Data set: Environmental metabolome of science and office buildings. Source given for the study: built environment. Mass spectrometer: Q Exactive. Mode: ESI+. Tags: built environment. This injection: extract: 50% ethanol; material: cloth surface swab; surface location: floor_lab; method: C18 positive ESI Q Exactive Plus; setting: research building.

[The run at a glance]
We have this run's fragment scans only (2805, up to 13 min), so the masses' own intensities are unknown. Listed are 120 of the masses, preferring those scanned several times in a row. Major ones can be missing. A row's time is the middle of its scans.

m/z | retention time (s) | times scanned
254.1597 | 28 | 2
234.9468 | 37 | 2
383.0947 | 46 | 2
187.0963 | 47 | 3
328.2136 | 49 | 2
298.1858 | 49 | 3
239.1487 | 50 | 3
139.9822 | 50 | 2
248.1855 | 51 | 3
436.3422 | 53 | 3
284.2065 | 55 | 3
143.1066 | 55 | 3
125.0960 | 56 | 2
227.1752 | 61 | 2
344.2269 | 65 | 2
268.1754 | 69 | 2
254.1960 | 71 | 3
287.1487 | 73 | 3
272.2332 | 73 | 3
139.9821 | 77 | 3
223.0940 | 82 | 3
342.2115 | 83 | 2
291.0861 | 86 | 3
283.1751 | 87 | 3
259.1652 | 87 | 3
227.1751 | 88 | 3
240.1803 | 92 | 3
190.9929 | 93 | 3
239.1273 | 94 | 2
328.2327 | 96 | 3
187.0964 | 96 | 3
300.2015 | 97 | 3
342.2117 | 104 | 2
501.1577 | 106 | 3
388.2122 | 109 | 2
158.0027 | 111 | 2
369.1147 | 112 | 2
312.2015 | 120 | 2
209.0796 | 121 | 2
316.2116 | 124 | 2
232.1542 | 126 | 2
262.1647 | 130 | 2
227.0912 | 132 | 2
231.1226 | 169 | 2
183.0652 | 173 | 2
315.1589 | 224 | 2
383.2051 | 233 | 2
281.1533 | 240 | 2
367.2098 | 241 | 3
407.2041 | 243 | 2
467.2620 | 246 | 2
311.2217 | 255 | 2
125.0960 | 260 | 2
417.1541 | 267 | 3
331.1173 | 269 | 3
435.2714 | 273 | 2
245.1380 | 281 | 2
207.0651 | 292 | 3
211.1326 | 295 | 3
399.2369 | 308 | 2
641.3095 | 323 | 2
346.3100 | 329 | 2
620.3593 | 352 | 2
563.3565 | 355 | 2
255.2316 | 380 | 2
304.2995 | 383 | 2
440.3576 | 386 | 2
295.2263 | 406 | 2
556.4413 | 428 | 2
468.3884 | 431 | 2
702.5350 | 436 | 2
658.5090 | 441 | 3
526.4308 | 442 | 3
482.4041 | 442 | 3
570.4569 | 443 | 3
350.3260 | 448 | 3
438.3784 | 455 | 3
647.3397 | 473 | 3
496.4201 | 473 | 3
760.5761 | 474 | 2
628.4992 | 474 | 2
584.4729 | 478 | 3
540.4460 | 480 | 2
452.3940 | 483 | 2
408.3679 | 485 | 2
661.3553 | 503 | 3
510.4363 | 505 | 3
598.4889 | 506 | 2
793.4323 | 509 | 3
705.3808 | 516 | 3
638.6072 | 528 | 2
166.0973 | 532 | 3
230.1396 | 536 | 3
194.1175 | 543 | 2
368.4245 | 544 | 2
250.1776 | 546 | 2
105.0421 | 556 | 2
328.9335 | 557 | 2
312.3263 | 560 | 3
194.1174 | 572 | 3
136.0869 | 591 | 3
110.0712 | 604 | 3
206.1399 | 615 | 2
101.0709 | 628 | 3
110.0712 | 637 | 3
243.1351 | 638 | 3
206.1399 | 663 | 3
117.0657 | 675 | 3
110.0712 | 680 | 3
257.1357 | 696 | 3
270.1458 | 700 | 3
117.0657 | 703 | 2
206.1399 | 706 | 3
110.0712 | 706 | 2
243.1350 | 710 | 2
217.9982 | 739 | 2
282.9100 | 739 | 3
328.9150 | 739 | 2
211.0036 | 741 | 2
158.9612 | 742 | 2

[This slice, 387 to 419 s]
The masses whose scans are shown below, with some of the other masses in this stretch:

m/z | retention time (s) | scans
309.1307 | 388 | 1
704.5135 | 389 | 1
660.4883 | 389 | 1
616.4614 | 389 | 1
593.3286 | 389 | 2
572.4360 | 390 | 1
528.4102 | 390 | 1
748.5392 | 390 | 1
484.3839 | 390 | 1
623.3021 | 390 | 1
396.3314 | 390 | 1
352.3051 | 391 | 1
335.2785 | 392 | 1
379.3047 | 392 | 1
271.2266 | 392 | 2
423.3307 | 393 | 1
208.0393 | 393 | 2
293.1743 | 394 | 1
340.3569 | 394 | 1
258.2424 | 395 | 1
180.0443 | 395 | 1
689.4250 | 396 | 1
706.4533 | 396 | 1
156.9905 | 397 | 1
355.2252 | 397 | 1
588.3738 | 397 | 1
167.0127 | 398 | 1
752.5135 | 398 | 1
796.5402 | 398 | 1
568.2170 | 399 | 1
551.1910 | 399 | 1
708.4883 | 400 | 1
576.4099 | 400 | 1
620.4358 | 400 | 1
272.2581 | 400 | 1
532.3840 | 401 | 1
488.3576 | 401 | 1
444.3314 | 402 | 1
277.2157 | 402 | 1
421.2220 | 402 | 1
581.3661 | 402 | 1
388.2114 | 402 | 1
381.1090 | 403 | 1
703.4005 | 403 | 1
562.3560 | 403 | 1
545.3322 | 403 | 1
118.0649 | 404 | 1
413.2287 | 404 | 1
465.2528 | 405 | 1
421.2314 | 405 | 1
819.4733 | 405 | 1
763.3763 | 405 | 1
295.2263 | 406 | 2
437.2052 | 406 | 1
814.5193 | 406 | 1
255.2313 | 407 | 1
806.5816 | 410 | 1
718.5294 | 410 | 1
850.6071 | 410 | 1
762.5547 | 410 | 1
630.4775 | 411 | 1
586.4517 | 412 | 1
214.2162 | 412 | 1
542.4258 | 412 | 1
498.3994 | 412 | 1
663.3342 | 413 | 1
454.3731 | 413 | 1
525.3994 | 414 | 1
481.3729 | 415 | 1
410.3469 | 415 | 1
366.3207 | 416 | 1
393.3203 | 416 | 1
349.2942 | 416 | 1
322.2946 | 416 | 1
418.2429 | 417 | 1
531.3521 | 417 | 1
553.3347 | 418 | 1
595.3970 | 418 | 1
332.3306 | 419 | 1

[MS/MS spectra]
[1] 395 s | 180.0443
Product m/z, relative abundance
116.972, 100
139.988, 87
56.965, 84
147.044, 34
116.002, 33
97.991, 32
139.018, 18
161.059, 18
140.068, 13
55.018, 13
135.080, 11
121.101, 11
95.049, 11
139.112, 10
Small ions: 55.018 C3H3O+.

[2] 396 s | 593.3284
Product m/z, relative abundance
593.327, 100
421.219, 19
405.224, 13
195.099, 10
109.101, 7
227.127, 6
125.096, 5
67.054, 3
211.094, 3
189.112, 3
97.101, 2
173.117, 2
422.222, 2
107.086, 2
Best ion formula, uncertain: C30H50NaO10+.
Peak formulas, by exact mass: 593.327 C30H50NaO10+ (precursor) | 421.219 C21H34NaO7+ | 405.224 C21H34NaO6+ | 227.127 C12H19O4+ | 211.094 C9H16NaO4+ | 195.099 C9H16NaO3+ | 189.112 C9H17O4+ | 173.117 C9H17O3+ | 125.096 C8H13O+ | 109.101 C8H13+ | 107.086 C8H11+ | 97.101 C7H13+ | 67.054 C5H7+

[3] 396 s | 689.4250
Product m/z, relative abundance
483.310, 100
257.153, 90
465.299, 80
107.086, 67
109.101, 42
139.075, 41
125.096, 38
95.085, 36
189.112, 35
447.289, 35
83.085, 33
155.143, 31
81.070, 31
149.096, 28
Best ion formula, uncertain: C39H61O10+.
Peak formulas, by exact mass: 483.310 C30H43O5+ | 465.299 C30H41O4+ | 257.153 C17H21O2+ | 189.112 C9H17O4+ | 155.143 C10H19O+ | 149.096 C10H13O+ | 139.075 C8H11O2+ | 125.096 C8H13O+ | 109.101 C8H13+ | 107.086 C8H11+ | 95.085 C7H11+ | 83.085 C6H11+ | 81.070 C6H9+

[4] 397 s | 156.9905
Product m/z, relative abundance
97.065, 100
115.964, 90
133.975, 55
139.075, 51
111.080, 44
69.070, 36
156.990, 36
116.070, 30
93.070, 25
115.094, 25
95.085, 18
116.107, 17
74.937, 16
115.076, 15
Not annotated.

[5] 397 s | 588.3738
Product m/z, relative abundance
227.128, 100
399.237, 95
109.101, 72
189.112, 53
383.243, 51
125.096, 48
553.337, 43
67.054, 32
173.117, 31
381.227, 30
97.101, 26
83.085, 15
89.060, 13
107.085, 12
Best ion formula, uncertain: C30H54NO10+.
Peak formulas, by exact mass: 553.337 C30H49O9+ (loss of H2O + NH3) | 399.237 C21H35O7+ | 383.243 C21H35O6+ | 381.227 C21H33O6+ | 227.128 C12H19O4+ | 189.112 C9H17O4+ | 173.117 C9H17O3+ | 125.096 C8H13O+ | 109.101 C8H13+ | 107.085 C8H11+ | 97.101 C7H13+ | 89.060 C4H9O2+ | 83.085 C6H11+ | 67.054 C5H7+

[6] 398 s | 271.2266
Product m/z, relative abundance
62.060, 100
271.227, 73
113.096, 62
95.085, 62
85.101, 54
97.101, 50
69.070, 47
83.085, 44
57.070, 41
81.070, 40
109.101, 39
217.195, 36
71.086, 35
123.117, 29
Ion C16H31O3+, likely [M+H]+ of C16H30O3; structure open.
Peak formulas, by exact mass: 271.227 C16H31O3+ (precursor) | 217.195 C16H25+ (loss of 3 H2O) | 123.117 C9H15+ | 113.096 C7H13O+ | 109.101 C8H13+ | 97.101 C7H13+ | 95.085 C7H11+ | 85.101 C6H13+ | 83.085 C6H11+ | 81.070 C6H9+ | 71.086 C5H11+ | 69.070 C5H9+ | 57.070 C4H9+

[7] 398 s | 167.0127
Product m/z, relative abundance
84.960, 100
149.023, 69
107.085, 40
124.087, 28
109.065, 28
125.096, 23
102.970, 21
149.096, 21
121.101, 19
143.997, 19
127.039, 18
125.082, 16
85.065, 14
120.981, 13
Likely calcium adduct ion: CaC5H7N2O2+. A better scan would help confirm this.

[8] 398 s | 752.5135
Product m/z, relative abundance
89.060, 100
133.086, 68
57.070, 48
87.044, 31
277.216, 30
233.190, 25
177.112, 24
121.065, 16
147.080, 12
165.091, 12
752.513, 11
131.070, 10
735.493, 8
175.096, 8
Likely CC(C)(C)CC(C)(C)c1ccc(OCCOCCOCCOCCOCCOCCOCCOCCOCCOCCOCCOCCO)cc1 (C38H70O13, [M+NH4]+). Class: Benzene and substituted derivatives.
Candidates for C38H70O13 [M+NH4]+, with the chance of each: CC(C)(C)CC(C)(C)c1ccc(OCCOCCOCCOCCOCCOCCOCCOCCOCCOCCOCCOCCO)cc1 (0.74) | CCCCCCCCc1ccc(OCCOCCOCCOCCOCCOCCOCCOCCOCCOCCOCCOCCO)cc1 (0.04) | something else (0.22)
Peak formulas, by exact mass: 752.513 C38H74NO13+ (precursor) | 277.216 C18H29O2+ | 233.190 C16H25O+ | 177.112 C8H17O4+ | 175.096 C8H15O4+ | 165.091 C10H13O2+ | 147.080 C10H11O+ | 133.086 C6H13O3+ | 131.070 C6H11O3+ | 121.065 C8H9O+ | 89.060 C4H9O2+ | 87.044 C4H7O2+ | 57.070 C4H9+

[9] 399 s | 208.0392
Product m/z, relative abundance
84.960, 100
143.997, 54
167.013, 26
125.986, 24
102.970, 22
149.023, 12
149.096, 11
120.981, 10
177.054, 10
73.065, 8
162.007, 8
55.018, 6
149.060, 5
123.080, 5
Likely calcium adduct ion: CaC7H10N3O2+. A better scan would help confirm this.

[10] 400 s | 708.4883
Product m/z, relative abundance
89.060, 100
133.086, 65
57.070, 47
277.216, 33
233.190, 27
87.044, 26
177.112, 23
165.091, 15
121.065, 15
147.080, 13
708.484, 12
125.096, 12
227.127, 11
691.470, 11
Tentatively Octoxynol-11, CC(C)(C)CC(C)(C)c1ccc(OCCOCCOCCOCCOCCOCCOCCOCCOCCOCCOCCO)cc1 (C36H66O12, [M+NH4]+). Class: Benzene and substituted derivatives.
Candidates for C36H66O12 [M+NH4]+, with the chance of each: Octoxynol-11, CC(C)(C)CC(C)(C)c1ccc(OCCOCCOCCOCCOCCOCCOCCOCCOCCOCCOCCO)cc1 (0.62) | CCCCCCCCc1ccc(OCCOCCOCCOCCOCCOCCOCCOCCOCCOCCOCCO)cc1 (0.03) | something else (0.35)
Peak formulas, by exact mass: 708.484 C36H70NO12+ (precursor) | 277.216 C18H29O2+ | 233.190 C16H25O+ | 227.127 C12H19O4+ | 177.112 C8H17O4+ | 165.091 C10H13O2+ | 147.080 C10H11O+ | 133.086 C6H13O3+ | 125.096 C8H13O+ | 121.065 C8H9O+ | 89.060 C4H9O2+ | 87.044 C4H7O2+ | 57.070 C4H9+

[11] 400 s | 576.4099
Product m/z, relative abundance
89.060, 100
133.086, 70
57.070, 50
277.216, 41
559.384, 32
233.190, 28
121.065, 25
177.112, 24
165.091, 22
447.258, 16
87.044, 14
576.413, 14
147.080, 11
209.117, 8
Tentatively Anapoe-X-114, CC(C)(C)CC(C)(C)c1ccc(OCCOCCOCCOCCOCCOCCOCCOCCO)cc1 (C30H54O9, [M+NH4]+).
Candidates for C30H54O9 [M+NH4]+, with the chance of each: Anapoe-X-114, CC(C)(C)CC(C)(C)c1ccc(OCCOCCOCCOCCOCCOCCOCCOCCO)cc1 (0.54) | CCCCCCCCc1ccc(OCCOCCOCCOCCOCCOCCOCCOCCO)cc1 (0.11) | something else (0.35)
Peak formulas, by exact mass: 576.413 C30H58NO9+ (precursor) | 559.384 C30H55O9+ (loss of NH3) | 447.258 C22H39O9+ | 277.216 C18H29O2+ | 233.190 C16H25O+ | 209.117 C12H17O3+ | 177.112 C8H17O4+ | 165.091 C10H13O2+ | 147.080 C10H11O+ | 133.086 C6H13O3+ | 121.065 C8H9O+ | 89.060 C4H9O2+ | 87.044 C4H7O2+ | 57.070 C4H9+

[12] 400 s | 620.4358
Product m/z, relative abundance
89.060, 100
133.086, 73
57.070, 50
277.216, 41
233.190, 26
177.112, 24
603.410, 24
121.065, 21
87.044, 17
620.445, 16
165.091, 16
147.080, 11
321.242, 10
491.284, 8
Level 3: related to the [M+NH4]+ ion of Nonoxynol-9, CCCCCCCCCc1ccc(OCCOCCOCCOCCOCCOCCOCCOCCOCCO)cc1, with -CH2 (-14.0157 Da). That gives C32H58O10 ([M+NH4]+). Likely change: one CH2 fewer (demethylated form or lower homolog). The link is tentative.
Peak formulas, by exact mass: 603.410 C32H59O10+ (loss of NH3) | 491.284 C24H43O10+ | 321.242 C20H33O3+ | 277.216 C18H29O2+ | 233.190 C16H25O+ | 177.112 C8H17O4+ | 165.091 C10H13O2+ | 147.080 C10H11O+ | 133.086 C6H13O3+ | 121.065 C8H9O+ | 89.060 C4H9O2+ | 87.044 C4H7O2+ | 57.070 C4H9+

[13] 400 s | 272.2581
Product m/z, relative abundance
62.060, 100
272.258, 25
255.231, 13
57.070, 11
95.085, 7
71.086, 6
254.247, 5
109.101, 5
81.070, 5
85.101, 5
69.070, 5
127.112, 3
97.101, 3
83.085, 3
N-acylethanolamine; NAE 14:0; C16H33NO2; [M+H]+.
Peak formulas, by exact mass: 272.258 C16H34NO2+ (precursor) | 255.231 C16H31O2+ (loss of NH3) | 254.247 C16H32NO+ (loss of H2O) | 109.101 C8H13+ | 95.085 C7H11+ | 85.101 C6H13+ | 81.070 C6H9+ | 71.086 C5H11+ | 69.070 C5H9+ | 62.060 C2H8NO+ | 57.070 C4H9+

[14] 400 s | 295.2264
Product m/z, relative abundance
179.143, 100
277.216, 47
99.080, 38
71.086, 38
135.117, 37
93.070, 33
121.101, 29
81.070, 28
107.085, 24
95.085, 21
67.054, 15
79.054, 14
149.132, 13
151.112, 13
Lipid FA 18:3;O (C18H30O3, [M+H]+), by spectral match.
Peak formulas, by exact mass: 277.216 C18H29O2+ (loss of H2O) | 179.143 C12H19O+ | 151.112 C10H15O+ | 149.132 C11H17+ | 135.117 C10H15+ | 121.101 C9H13+ | 107.085 C8H11+ | 99.080 C6H11O+ | 95.085 C7H11+ | 93.070 C7H9+ | 81.070 C6H9+ | 79.054 C6H7+ | 71.086 C5H11+ | 67.054 C5H7+

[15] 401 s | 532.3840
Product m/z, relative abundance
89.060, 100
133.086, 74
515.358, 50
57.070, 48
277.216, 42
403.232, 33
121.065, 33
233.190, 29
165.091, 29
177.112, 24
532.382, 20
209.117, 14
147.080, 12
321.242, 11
Ion formula C28H54NO8+; adduct and structure open. Class: Benzene and substituted derivatives.
Peak formulas, by exact mass: 532.382 C28H54NO8+ (precursor) | 515.358 C28H51O8+ (loss of NH3) | 403.232 C20H35O8+ | 277.216 C18H29O2+ | 233.190 C16H25O+ | 209.117 C12H17O3+ | 165.091 C10H13O2+ | 147.080 C10H11O+ | 121.065 C8H9O+ | 57.070 C4H9+

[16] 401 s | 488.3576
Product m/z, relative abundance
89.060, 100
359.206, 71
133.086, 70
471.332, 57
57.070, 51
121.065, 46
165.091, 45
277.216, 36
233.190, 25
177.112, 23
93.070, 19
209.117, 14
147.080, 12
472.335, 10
Likely CC(C)(C)CC(C)(C)c1ccc(OCCOCCOCCOCCOCCOCCO)cc1 (C26H46O7, [M+NH4]+). Class: Benzene and substituted derivatives.
Candidates for C26H46O7 [M+NH4]+, with the chance of each: CC(C)(C)CC(C)(C)c1ccc(OCCOCCOCCOCCOCCOCCO)cc1 (0.78) | something else (0.22)
Peak formulas, by exact mass: 471.332 C26H47O7+ (loss of NH3) | 359.206 C18H31O7+ | 233.190 C16H25O+ | 209.117 C12H17O3+ | 165.091 C10H13O2+ | 147.080 C10H11O+ | 121.065 C8H9O+ | 93.070 C7H9+ | 57.070 C4H9+

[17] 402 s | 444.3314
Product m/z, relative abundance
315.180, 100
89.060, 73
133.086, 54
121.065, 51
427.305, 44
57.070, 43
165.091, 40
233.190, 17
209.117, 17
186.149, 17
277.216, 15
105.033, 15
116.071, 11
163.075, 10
Ion formula C24H46NO6+; adduct and structure open. Class: Benzene and substituted derivatives.
Peak formulas, by exact mass: 427.305 C24H43O6+ (loss of NH3) | 315.180 C16H27O6+ | 233.190 C16H25O+ | 209.117 C12H17O3+ | 186.149 C10H20NO2+ | 165.091 C10H13O2+ | 163.075 C10H11O2+ | 121.065 C8H9O+ | 105.033 C7H5O+ | 57.070 C4H9+

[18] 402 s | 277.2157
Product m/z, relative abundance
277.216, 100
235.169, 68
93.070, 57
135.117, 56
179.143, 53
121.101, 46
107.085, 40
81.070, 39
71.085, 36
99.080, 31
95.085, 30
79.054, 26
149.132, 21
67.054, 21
Comes out with scan 14, and the two masses fit one molecule, C18H30O3, as [M+H]+ there and [M+H-H2O]+ here. The ion is then C18H29O2+.
Peak formulas, by exact mass: 277.216 C18H29O2+ (precursor) | 235.169 C15H23O2+ (loss of C3H6) | 179.143 C12H19O+ (loss of C6H10O) | 149.132 C11H17+ | 135.117 C10H15+ | 121.101 C9H13+ | 107.085 C8H11+ | 99.080 C6H11O+ | 95.085 C7H11+ | 93.070 C7H9+ | 81.070 C6H9+ | 79.054 C6H7+ | 71.085 C5H11+ | 67.054 C5H7+

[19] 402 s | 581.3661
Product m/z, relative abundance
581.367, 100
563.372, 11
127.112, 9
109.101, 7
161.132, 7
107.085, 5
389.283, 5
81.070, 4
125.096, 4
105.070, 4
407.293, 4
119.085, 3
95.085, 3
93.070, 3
Appears at about the same time as scan 11, and together they fit one molecule, C30H54O9, as [M+NH4]+ there and [M+Na]+ here. So this ion is probably C30H54NaO9+.
Peak formulas, by exact mass: 581.367 C30H54NaO9+ (precursor) | 407.293 C28H39O2+ | 161.132 C12H17+ | 127.112 C8H15O+ | 125.096 C8H13O+ | 119.085 C9H11+ | 109.101 C8H13+ | 107.085 C8H11+ | 105.070 C8H9+ | 95.085 C7H11+ | 93.070 C7H9+ | 81.070 C6H9+

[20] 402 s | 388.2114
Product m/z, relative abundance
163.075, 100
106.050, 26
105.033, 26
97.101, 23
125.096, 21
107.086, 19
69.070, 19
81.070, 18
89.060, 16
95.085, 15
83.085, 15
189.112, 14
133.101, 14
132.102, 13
Best ion formula, uncertain: C22H30NO5+.
Peak formulas, by exact mass: 189.112 C9H17O4+ | 163.075 C10H11O2+ | 133.101 C10H13+ | 132.102 C6H14NO2+ | 125.096 C8H13O+ | 107.086 C8H11+ | 106.050 C3H8NO3+ | 105.033 C7H5O+ | 97.101 C7H13+ | 95.085 C7H11+ | 83.085 C6H11+ | 81.070 C6H9+ | 69.070 C5H9+

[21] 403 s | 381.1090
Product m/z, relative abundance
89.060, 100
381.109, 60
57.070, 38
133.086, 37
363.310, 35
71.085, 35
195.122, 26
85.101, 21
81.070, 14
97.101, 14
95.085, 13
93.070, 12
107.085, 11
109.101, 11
Candidate ion formulas, none certain: C19H22ClO6+, score 0.11. Small ions: 133.086 C6H13O3+, 109.101 C8H13+, 107.085 C8H11+, 97.101 C7H13+, 95.085 C7H11+, 93.070 C7H9+, 89.060 C4H9O2+, 85.101 C6H13+, 81.070 C6H9+, 71.085 C5H11+, 57.070 C4H9+.

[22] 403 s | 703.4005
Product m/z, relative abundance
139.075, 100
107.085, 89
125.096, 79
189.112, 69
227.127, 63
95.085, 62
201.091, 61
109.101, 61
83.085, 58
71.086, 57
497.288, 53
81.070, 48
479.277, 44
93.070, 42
Candidate ion formulas, none certain: C37H60NaO11+, score 0.09. Small ions: 125.096 C8H13O+, 109.101 C8H13+, 107.085 C8H11+, 95.085 C7H11+, 93.070 C7H9+, 83.085 C6H11+, 81.070 C6H9+, 71.086 C5H11+.

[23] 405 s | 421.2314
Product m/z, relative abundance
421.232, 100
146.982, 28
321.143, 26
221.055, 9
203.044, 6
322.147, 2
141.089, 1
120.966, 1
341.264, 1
Ion formula C18H39NaO7P+; adduct and structure open. Class: Organic phosphoric acids and derivatives.
Peak formulas, by exact mass: 421.232 C18H39NaO7P+ (precursor) | 321.143 C12H27NaO6P+ | 221.055 C6H15NaO5P+ | 203.044 C6H13NaO4P+ | 146.982 C2H5NaO4P+ | 141.089 C6H14NaO2+

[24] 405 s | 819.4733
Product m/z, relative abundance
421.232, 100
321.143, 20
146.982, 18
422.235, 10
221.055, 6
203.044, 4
Ion formula C36H78NaO14P2+; adduct and structure open. Class: Organic phosphoric acids and derivatives.
Peak formulas, by exact mass: 421.232 C18H39NaO7P+ | 321.143 C12H27NaO6P+ | 221.055 C6H15NaO5P+

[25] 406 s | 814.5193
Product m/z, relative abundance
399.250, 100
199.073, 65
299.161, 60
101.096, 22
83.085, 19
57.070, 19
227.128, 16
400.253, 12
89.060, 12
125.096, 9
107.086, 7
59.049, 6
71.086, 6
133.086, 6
Tentatively Tri(butoxyethyl)phosphate, CCCCOCCOP(=O)(OCCOCCCC)OCCOCCCC (C18H39O7P, [2M+NH4]+). This ion alone may not settle the call.
Peak formulas, by exact mass: 399.250 C18H40O7P+ | 299.161 C12H28O6P+ | 227.128 C12H19O4+ | 199.073 C6H16O5P+ | 133.086 C6H13O3+ | 125.096 C8H13O+ | 107.086 C8H11+ | 101.096 C6H13O+ | 89.060 C4H9O2+ | 83.085 C6H11+ | 71.086 C5H11+ | 59.049 C3H7O+ | 57.070 C4H9+

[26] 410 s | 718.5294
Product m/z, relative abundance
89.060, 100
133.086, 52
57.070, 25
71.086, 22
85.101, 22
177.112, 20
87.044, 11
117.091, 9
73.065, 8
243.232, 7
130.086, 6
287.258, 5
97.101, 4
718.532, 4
Ion C35H76NO13+, likely [M+NH4]+ of C35H72O13; structure open. Class: Organooxygen compounds.
Candidates for C35H72O13 [M+NH4]+, with the chance of each: CCCCCCCCCCCOCCOCCOCCOCCOCCOCCOCCOCCOCCOCCOCCOCCO (0.48) | something else (0.52)
Peak formulas, by exact mass: 718.532 C35H76NO13+ (precursor) | 287.258 C17H35O3+ | 243.232 C15H31O2+ | 177.112 C8H17O4+ | 133.086 C6H13O3+ | 117.091 C6H13O2+ | 97.101 C7H13+ | 89.060 C4H9O2+ | 87.044 C4H7O2+ | 85.101 C6H13+ | 73.065 C4H9O+ | 71.086 C5H11+ | 57.070 C4H9+

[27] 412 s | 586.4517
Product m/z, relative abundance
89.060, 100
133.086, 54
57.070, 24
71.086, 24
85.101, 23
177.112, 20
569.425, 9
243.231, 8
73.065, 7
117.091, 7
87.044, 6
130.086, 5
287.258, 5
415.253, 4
Ion formula C29H64NO10+; adduct and structure open. Class: Organooxygen compounds.
Peak formulas, by exact mass: 569.425 C29H61O10+ (loss of NH3) | 415.253 C18H39O10+ | 287.258 C17H35O3+ | 243.231 C15H31O2+ | 177.112 C8H17O4+ | 133.086 C6H13O3+ | 117.091 C6H13O2+ | 89.060 C4H9O2+ | 87.044 C4H7O2+ | 85.101 C6H13+ | 73.065 C4H9O+ | 71.086 C5H11+ | 57.070 C4H9+

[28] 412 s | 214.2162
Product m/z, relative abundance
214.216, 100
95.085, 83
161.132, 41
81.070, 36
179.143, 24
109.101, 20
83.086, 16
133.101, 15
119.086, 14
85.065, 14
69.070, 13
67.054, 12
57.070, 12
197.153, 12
Ion formula C13H28NO+; adduct and structure open.
Peak formulas, by exact mass: 214.216 C13H28NO+ (precursor) | 109.101 C8H13+ | 95.085 C7H11+ | 85.065 C5H9O+ | 83.086 C6H11+ | 81.070 C6H9+ | 69.070 C5H9+ | 67.054 C5H7+ | 57.070 C4H9+

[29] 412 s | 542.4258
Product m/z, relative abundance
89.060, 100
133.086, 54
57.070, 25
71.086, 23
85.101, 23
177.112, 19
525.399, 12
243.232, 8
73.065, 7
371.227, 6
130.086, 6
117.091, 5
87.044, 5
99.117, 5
Ion formula C27H60NO9+; adduct and structure open. Class: Organooxygen compounds.
Peak formulas, by exact mass: 525.399 C27H57O9+ (loss of NH3) | 371.227 C16H35O9+ | 243.232 C15H31O2+ | 177.112 C8H17O4+ | 133.086 C6H13O3+ | 117.091 C6H13O2+ | 99.117 C7H15+ | 89.060 C4H9O2+ | 87.044 C4H7O2+ | 85.101 C6H13+ | 73.065 C4H9O+ | 71.086 C5H11+ | 57.070 C4H9+

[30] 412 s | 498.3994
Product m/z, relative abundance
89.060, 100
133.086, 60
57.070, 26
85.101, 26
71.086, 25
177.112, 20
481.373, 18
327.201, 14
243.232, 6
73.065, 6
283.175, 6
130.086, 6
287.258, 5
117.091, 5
Tentatively CCCCCCCCCCCOCCOCCOCCOCCOCCOCCOCCO or a related isomer (C25H52O8, [M+NH4]+). Class: Organooxygen compounds.
Peak formulas, by exact mass: 481.373 C25H53O8+ (loss of NH3) | 327.201 C14H31O8+ | 283.175 C12H27O7+ | 243.232 C15H31O2+ | 177.112 C8H17O4+ | 133.086 C6H13O3+ | 117.091 C6H13O2+ | 89.060 C4H9O2+ | 85.101 C6H13+ | 73.065 C4H9O+ | 71.086 C5H11+ | 57.070 C4H9+

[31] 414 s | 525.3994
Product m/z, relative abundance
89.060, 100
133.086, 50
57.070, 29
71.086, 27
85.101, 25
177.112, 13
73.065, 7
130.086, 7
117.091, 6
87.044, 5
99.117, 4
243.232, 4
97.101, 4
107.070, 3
Ion formula C27H57O9+; adduct and structure open. Class: Organooxygen compounds.
Peak formulas, by exact mass: 177.112 C8H17O4+ | 133.086 C6H13O3+ | 117.091 C6H13O2+ | 89.060 C4H9O2+ | 87.044 C4H7O2+ | 85.101 C6H13+ | 73.065 C4H9O+ | 71.086 C5H11+ | 57.070 C4H9+

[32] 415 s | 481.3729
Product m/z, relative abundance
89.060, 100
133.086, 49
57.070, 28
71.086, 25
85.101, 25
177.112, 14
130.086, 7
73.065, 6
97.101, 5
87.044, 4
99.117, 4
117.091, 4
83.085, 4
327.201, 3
Appears at about the same time as scan 30, and the two masses fit one molecule, C25H52O8, as [M+NH4]+ there and [M+H]+ here. That would make the ion C25H53O8+.
Peak formulas, by exact mass: 177.112 C8H17O4+ | 133.086 C6H13O3+ | 97.101 C7H13+ | 89.060 C4H9O2+ | 85.101 C6H13+ | 73.065 C4H9O+ | 71.086 C5H11+ | 57.070 C4H9+

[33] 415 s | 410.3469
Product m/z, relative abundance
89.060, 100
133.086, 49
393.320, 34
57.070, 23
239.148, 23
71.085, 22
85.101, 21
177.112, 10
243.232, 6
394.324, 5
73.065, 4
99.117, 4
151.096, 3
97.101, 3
Tentatively 2-[2-[2-[2-(2-undecoxyethoxy)ethoxy]ethoxy]ethoxy]ethanol, CCCCCCCCCCCOCCOCCOCCOCCOCCO or a related isomer (C21H44O6, [M+NH4]+). Class: Organooxygen compounds.
Peak formulas, by exact mass: 393.320 C21H45O6+ (loss of NH3) | 239.148 C10H23O6+ | 99.117 C7H15+ | 85.101 C6H13+ | 73.065 C4H9O+ | 71.085 C5H11+ | 57.070 C4H9+

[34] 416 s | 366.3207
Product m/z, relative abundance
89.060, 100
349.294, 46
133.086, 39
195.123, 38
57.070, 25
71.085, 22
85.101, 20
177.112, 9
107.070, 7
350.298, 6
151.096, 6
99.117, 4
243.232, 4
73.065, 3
Ion C19H44NO5+, likely [M+NH4]+ of C19H40O5; structure open.
Candidates for C19H40O5 [M+NH4]+, with the chance of each: 2-[2-[2-(2-undecoxyethoxy)ethoxy]ethoxy]ethanol, CCCCCCCCCCCOCCOCCOCCOCCO (0.50) | 2-[2-[2-[2-(9-methyldecoxy)ethoxy]ethoxy]ethoxy]ethanol, CC(C)CCCCCCCCOCCOCCOCCOCCO (0.04) | something else (0.46)
Peak formulas, by exact mass: 349.294 C19H41O5+ (loss of NH3) | 195.123 C8H19O5+ | 151.096 C6H15O4+ | 107.070 C4H11O3+ | 85.101 C6H13+ | 71.085 C5H11+ | 57.070 C4H9+

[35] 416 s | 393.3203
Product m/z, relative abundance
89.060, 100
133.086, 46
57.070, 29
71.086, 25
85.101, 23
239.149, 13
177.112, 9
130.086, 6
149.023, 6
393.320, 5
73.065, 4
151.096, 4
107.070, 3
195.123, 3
Appears at about the same time as scan 33, and the two masses fit one molecule, C21H44O6, as [M+NH4]+ there and [M+H]+ here. So this ion is probably C21H45O6+.
Peak formulas, by exact mass: 393.320 C21H45O6+ (precursor) | 239.149 C10H23O6+ | 85.101 C6H13+ | 71.086 C5H11+ | 57.070 C4H9+

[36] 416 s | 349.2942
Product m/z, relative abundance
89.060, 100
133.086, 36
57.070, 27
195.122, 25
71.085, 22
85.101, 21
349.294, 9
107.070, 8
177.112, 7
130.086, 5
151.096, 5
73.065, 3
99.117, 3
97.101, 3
Appears at about the same time as scan 34, and together they fit one molecule, C19H40O5, as [M+NH4]+ there and [M+H]+ here. The ion is then C19H41O5+.
Peak formulas, by exact mass: 349.294 C19H41O5+ (precursor) | 195.122 C8H19O5+ | 151.096 C6H15O4+ | 107.070 C4H11O3+ | 85.101 C6H13+ | 71.085 C5H11+ | 57.070 C4H9+

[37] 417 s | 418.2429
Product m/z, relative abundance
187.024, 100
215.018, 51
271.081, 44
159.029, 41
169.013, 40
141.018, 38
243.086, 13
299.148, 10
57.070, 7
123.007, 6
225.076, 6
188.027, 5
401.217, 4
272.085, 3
Ion C20H36NO8+, likely [M+NH4]+ of C20H32O8; structure open. Class: Carboxylic acids and derivatives.
Peak formulas, by exact mass: 299.148 C15H23O6+ | 243.086 C11H15O6+ | 225.076 C11H13O5+ | 215.018 C8H7O7+ | 187.024 C7H7O6+ | 169.013 C7H5O5+ | 159.029 C6H7O5+ | 141.018 C6H5O4+ | 57.070 C4H9+

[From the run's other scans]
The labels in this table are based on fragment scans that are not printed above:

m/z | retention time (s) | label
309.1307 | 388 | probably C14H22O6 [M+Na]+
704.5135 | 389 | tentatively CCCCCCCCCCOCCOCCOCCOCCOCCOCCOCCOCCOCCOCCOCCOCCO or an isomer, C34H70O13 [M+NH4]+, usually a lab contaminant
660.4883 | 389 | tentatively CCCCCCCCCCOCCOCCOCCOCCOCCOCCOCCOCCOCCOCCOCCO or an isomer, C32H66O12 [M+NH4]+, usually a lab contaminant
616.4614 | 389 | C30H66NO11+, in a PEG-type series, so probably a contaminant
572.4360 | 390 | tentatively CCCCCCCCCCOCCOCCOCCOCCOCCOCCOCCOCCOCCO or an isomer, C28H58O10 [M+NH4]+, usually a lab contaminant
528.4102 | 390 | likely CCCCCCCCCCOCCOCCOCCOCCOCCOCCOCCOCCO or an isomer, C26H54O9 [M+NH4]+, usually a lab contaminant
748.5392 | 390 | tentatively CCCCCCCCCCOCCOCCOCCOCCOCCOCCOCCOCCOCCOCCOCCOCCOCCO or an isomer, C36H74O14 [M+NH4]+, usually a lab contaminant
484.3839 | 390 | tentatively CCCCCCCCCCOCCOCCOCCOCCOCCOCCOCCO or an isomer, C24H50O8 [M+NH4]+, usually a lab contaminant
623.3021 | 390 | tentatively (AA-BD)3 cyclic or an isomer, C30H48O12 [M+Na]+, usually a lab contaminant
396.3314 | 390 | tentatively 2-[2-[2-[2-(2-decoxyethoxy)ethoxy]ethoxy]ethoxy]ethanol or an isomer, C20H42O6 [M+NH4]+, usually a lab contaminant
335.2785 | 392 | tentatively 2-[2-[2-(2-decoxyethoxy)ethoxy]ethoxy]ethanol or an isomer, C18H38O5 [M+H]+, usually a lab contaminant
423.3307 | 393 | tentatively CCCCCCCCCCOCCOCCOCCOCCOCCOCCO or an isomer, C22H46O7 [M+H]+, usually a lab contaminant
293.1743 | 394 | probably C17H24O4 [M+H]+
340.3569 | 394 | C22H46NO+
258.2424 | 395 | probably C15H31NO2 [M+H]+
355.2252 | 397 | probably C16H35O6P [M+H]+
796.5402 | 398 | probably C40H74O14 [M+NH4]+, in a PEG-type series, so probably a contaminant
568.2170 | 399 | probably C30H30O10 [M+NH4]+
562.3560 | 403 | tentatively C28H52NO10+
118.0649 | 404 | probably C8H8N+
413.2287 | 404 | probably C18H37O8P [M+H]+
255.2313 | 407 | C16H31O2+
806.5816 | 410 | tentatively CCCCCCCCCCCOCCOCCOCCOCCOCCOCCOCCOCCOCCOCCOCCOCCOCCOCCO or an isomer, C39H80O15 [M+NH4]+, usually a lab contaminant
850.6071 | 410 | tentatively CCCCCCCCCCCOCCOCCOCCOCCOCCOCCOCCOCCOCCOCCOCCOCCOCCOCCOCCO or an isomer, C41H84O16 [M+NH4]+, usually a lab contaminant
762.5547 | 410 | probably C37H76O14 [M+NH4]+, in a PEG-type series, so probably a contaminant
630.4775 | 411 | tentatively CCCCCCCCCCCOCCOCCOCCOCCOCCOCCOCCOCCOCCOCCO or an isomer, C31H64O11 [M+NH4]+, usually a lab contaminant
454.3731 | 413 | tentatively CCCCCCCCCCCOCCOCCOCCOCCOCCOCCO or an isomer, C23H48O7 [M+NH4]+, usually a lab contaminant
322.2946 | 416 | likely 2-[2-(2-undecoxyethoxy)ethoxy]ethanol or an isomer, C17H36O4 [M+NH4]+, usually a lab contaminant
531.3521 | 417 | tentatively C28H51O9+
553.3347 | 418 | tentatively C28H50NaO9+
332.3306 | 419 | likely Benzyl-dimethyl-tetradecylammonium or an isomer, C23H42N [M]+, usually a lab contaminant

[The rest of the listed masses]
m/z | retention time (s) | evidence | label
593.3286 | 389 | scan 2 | tentatively C30H50NaO10+
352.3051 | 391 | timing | probably [M+NH4]+ of the molecule that gives 335.2785 (C18H38O5), usually a lab contaminant
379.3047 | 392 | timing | probably [M+H]+ of the molecule that gives 396.3314 (C20H42O6), usually a lab contaminant
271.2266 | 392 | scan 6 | probably C16H30O3 [M+H]+
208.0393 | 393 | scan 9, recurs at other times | probably a calcium adduct ion (perhaps background, or a peak's tail)
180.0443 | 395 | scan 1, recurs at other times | not assigned (perhaps background, or a peak's tail)
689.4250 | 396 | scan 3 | tentatively C39H61O10+
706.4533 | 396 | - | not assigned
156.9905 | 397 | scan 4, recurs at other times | not assigned (perhaps background, or a peak's tail)
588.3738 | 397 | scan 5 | tentatively C30H54NO10+
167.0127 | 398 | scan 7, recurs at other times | probably a calcium adduct ion (perhaps background, or a peak's tail)
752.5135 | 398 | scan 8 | likely CC(C)(C)CC(C)(C)c1ccc(OCCOCCOCCOCCOCCOCCOCCOCCOCCOCCOCCOCCO)cc1, C38H70O13 [M+NH4]+, usually a lab contaminant
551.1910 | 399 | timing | probably [M+H]+ of the molecule that gives 568.2170 (C30H30O10)
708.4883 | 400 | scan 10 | tentatively Octoxynol-11, C36H66O12 [M+NH4]+, usually a lab contaminant
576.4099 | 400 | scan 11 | tentatively Anapoe-X-114, C30H54O9 [M+NH4]+, usually a lab contaminant
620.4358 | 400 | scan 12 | probably C32H58O10 [M+NH4]+, in a PEG-type series, so probably a contaminant
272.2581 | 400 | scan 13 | NAE 14:0, C16H33NO2 [M+H]+
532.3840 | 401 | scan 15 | C28H54NO8+, in a PEG-type series, so probably a contaminant
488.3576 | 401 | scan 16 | likely CC(C)(C)CC(C)(C)c1ccc(OCCOCCOCCOCCOCCOCCO)cc1, C26H46O7 [M+NH4]+, usually a lab contaminant
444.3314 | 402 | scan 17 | C24H46NO6+, in a PEG-type series, so probably a contaminant
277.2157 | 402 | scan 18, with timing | probably [M+H-H2O]+ of the molecule that gives 295.2263 (putatively FA 18:3;O)
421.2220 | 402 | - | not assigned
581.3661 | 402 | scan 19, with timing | probably [M+Na]+ of the molecule that gives 576.4099 (tentatively Anapoe-X-114), usually a lab contaminant
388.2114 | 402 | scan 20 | tentatively C22H30NO5+
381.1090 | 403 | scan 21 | not assigned
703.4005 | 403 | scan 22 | not assigned
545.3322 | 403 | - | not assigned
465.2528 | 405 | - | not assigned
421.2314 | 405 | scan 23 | C18H39NaO7P+
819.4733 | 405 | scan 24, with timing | probably [2M+Na]+ of the molecule that gives 814.5193 (tentatively Tri(butoxyethyl)phosphate), usually a lab contaminant
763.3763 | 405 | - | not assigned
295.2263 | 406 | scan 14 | putatively FA 18:3;O, C18H30O3 [M+H]+
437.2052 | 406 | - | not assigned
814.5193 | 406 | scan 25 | tentatively Tri(butoxyethyl)phosphate, C18H39O7P [2M+NH4]+, usually a lab contaminant
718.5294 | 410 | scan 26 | probably C35H72O13 [M+NH4]+, in a PEG-type series, so probably a contaminant
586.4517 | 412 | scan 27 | C29H64NO10+, in a PEG-type series, so probably a contaminant
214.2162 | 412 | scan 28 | C13H28NO+
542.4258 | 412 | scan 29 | C27H60NO9+, in a PEG-type series, so probably a contaminant
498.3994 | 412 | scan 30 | tentatively CCCCCCCCCCCOCCOCCOCCOCCOCCOCCOCCO or an isomer, C25H52O8 [M+NH4]+, usually a lab contaminant
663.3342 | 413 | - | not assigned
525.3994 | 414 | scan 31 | C27H57O9+, in a PEG-type series, so probably a contaminant
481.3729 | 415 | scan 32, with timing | probably [M+H]+ of the molecule that gives 498.3994 (tentatively CCCCCCCCCCCOCCOCCOCCOCCOCCOCCOCCO or an isomer), usually a lab contaminant
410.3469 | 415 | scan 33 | tentatively 2-[2-[2-[2-(2-undecoxyethoxy)ethoxy]ethoxy]ethoxy]ethanol or an isomer, C21H44O6 [M+NH4]+, usually a lab contaminant
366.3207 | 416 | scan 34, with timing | probably [M+NH4]+ of the molecule that gives 349.2942 (C19H40O5), in a PEG-type series, so probably a contaminant
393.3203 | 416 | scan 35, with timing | probably [M+H]+ of the molecule that gives 410.3469 (C21H44O6), usually a lab contaminant
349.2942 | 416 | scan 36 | probably C19H40O5 [M+H]+, in a PEG-type series, so probably a contaminant
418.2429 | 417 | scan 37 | probably C20H32O8 [M+NH4]+
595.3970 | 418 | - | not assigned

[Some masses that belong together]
- At 390 s, 2 masses probably come from one molecule, tentatively 2-[2-[2-[2-(2-decoxyethoxy)ethoxy]ethoxy]ethoxy]ethanol or an isomer (C20H42O6), usually a lab contaminant: 396.3314 [M+NH4]+ and 379.3047 [M+H]+.
- At 392 s, 2 masses probably come from one molecule, tentatively 2-[2-[2-(2-decoxyethoxy)ethoxy]ethoxy]ethanol or an isomer (C18H38O5), usually a lab contaminant: 335.2785 [M+H]+ and 352.3051 [M+NH4]+.
- At 399 s, 2 masses probably come from one molecule, C30H30O10: 568.2170 [M+NH4]+ and 551.1910 [M+H]+.
- At 400 s, 2 masses probably come from one molecule, tentatively Anapoe-X-114 (C30H54O9), usually a lab contaminant: 576.4099 [M+NH4]+ and 581.3661 [M+Na]+.
- At 406 s, 2 masses probably come from one molecule, putatively FA 18:3;O (C18H30O3): 295.2263 [M+H]+ and 277.2157 [M+H-H2O]+.
- At 406 s, 2 masses probably come from one molecule, tentatively Tri(butoxyethyl)phosphate (C18H39O7P), usually a lab contaminant: 814.5193 [2M+NH4]+ and 819.4733 [2M+Na]+.
- At 412 s, 2 masses probably come from one molecule, tentatively CCCCCCCCCCCOCCOCCOCCOCCOCCOCCOCCO or an isomer (C25H52O8), usually a lab contaminant: 498.3994 [M+NH4]+ and 481.3729 [M+H]+.
- At 415 s, 2 masses probably come from one molecule, tentatively 2-[2-[2-[2-(2-undecoxyethoxy)ethoxy]ethoxy]ethoxy]ethanol or an isomer (C21H44O6), usually a lab contaminant: 410.3469 [M+NH4]+ and 393.3203 [M+H]+.
- At 416 s, 2 masses probably come from one molecule, C19H40O5, in a PEG-type series, so probably a contaminant: 349.2942 [M+H]+ and 366.3207 [M+NH4]+.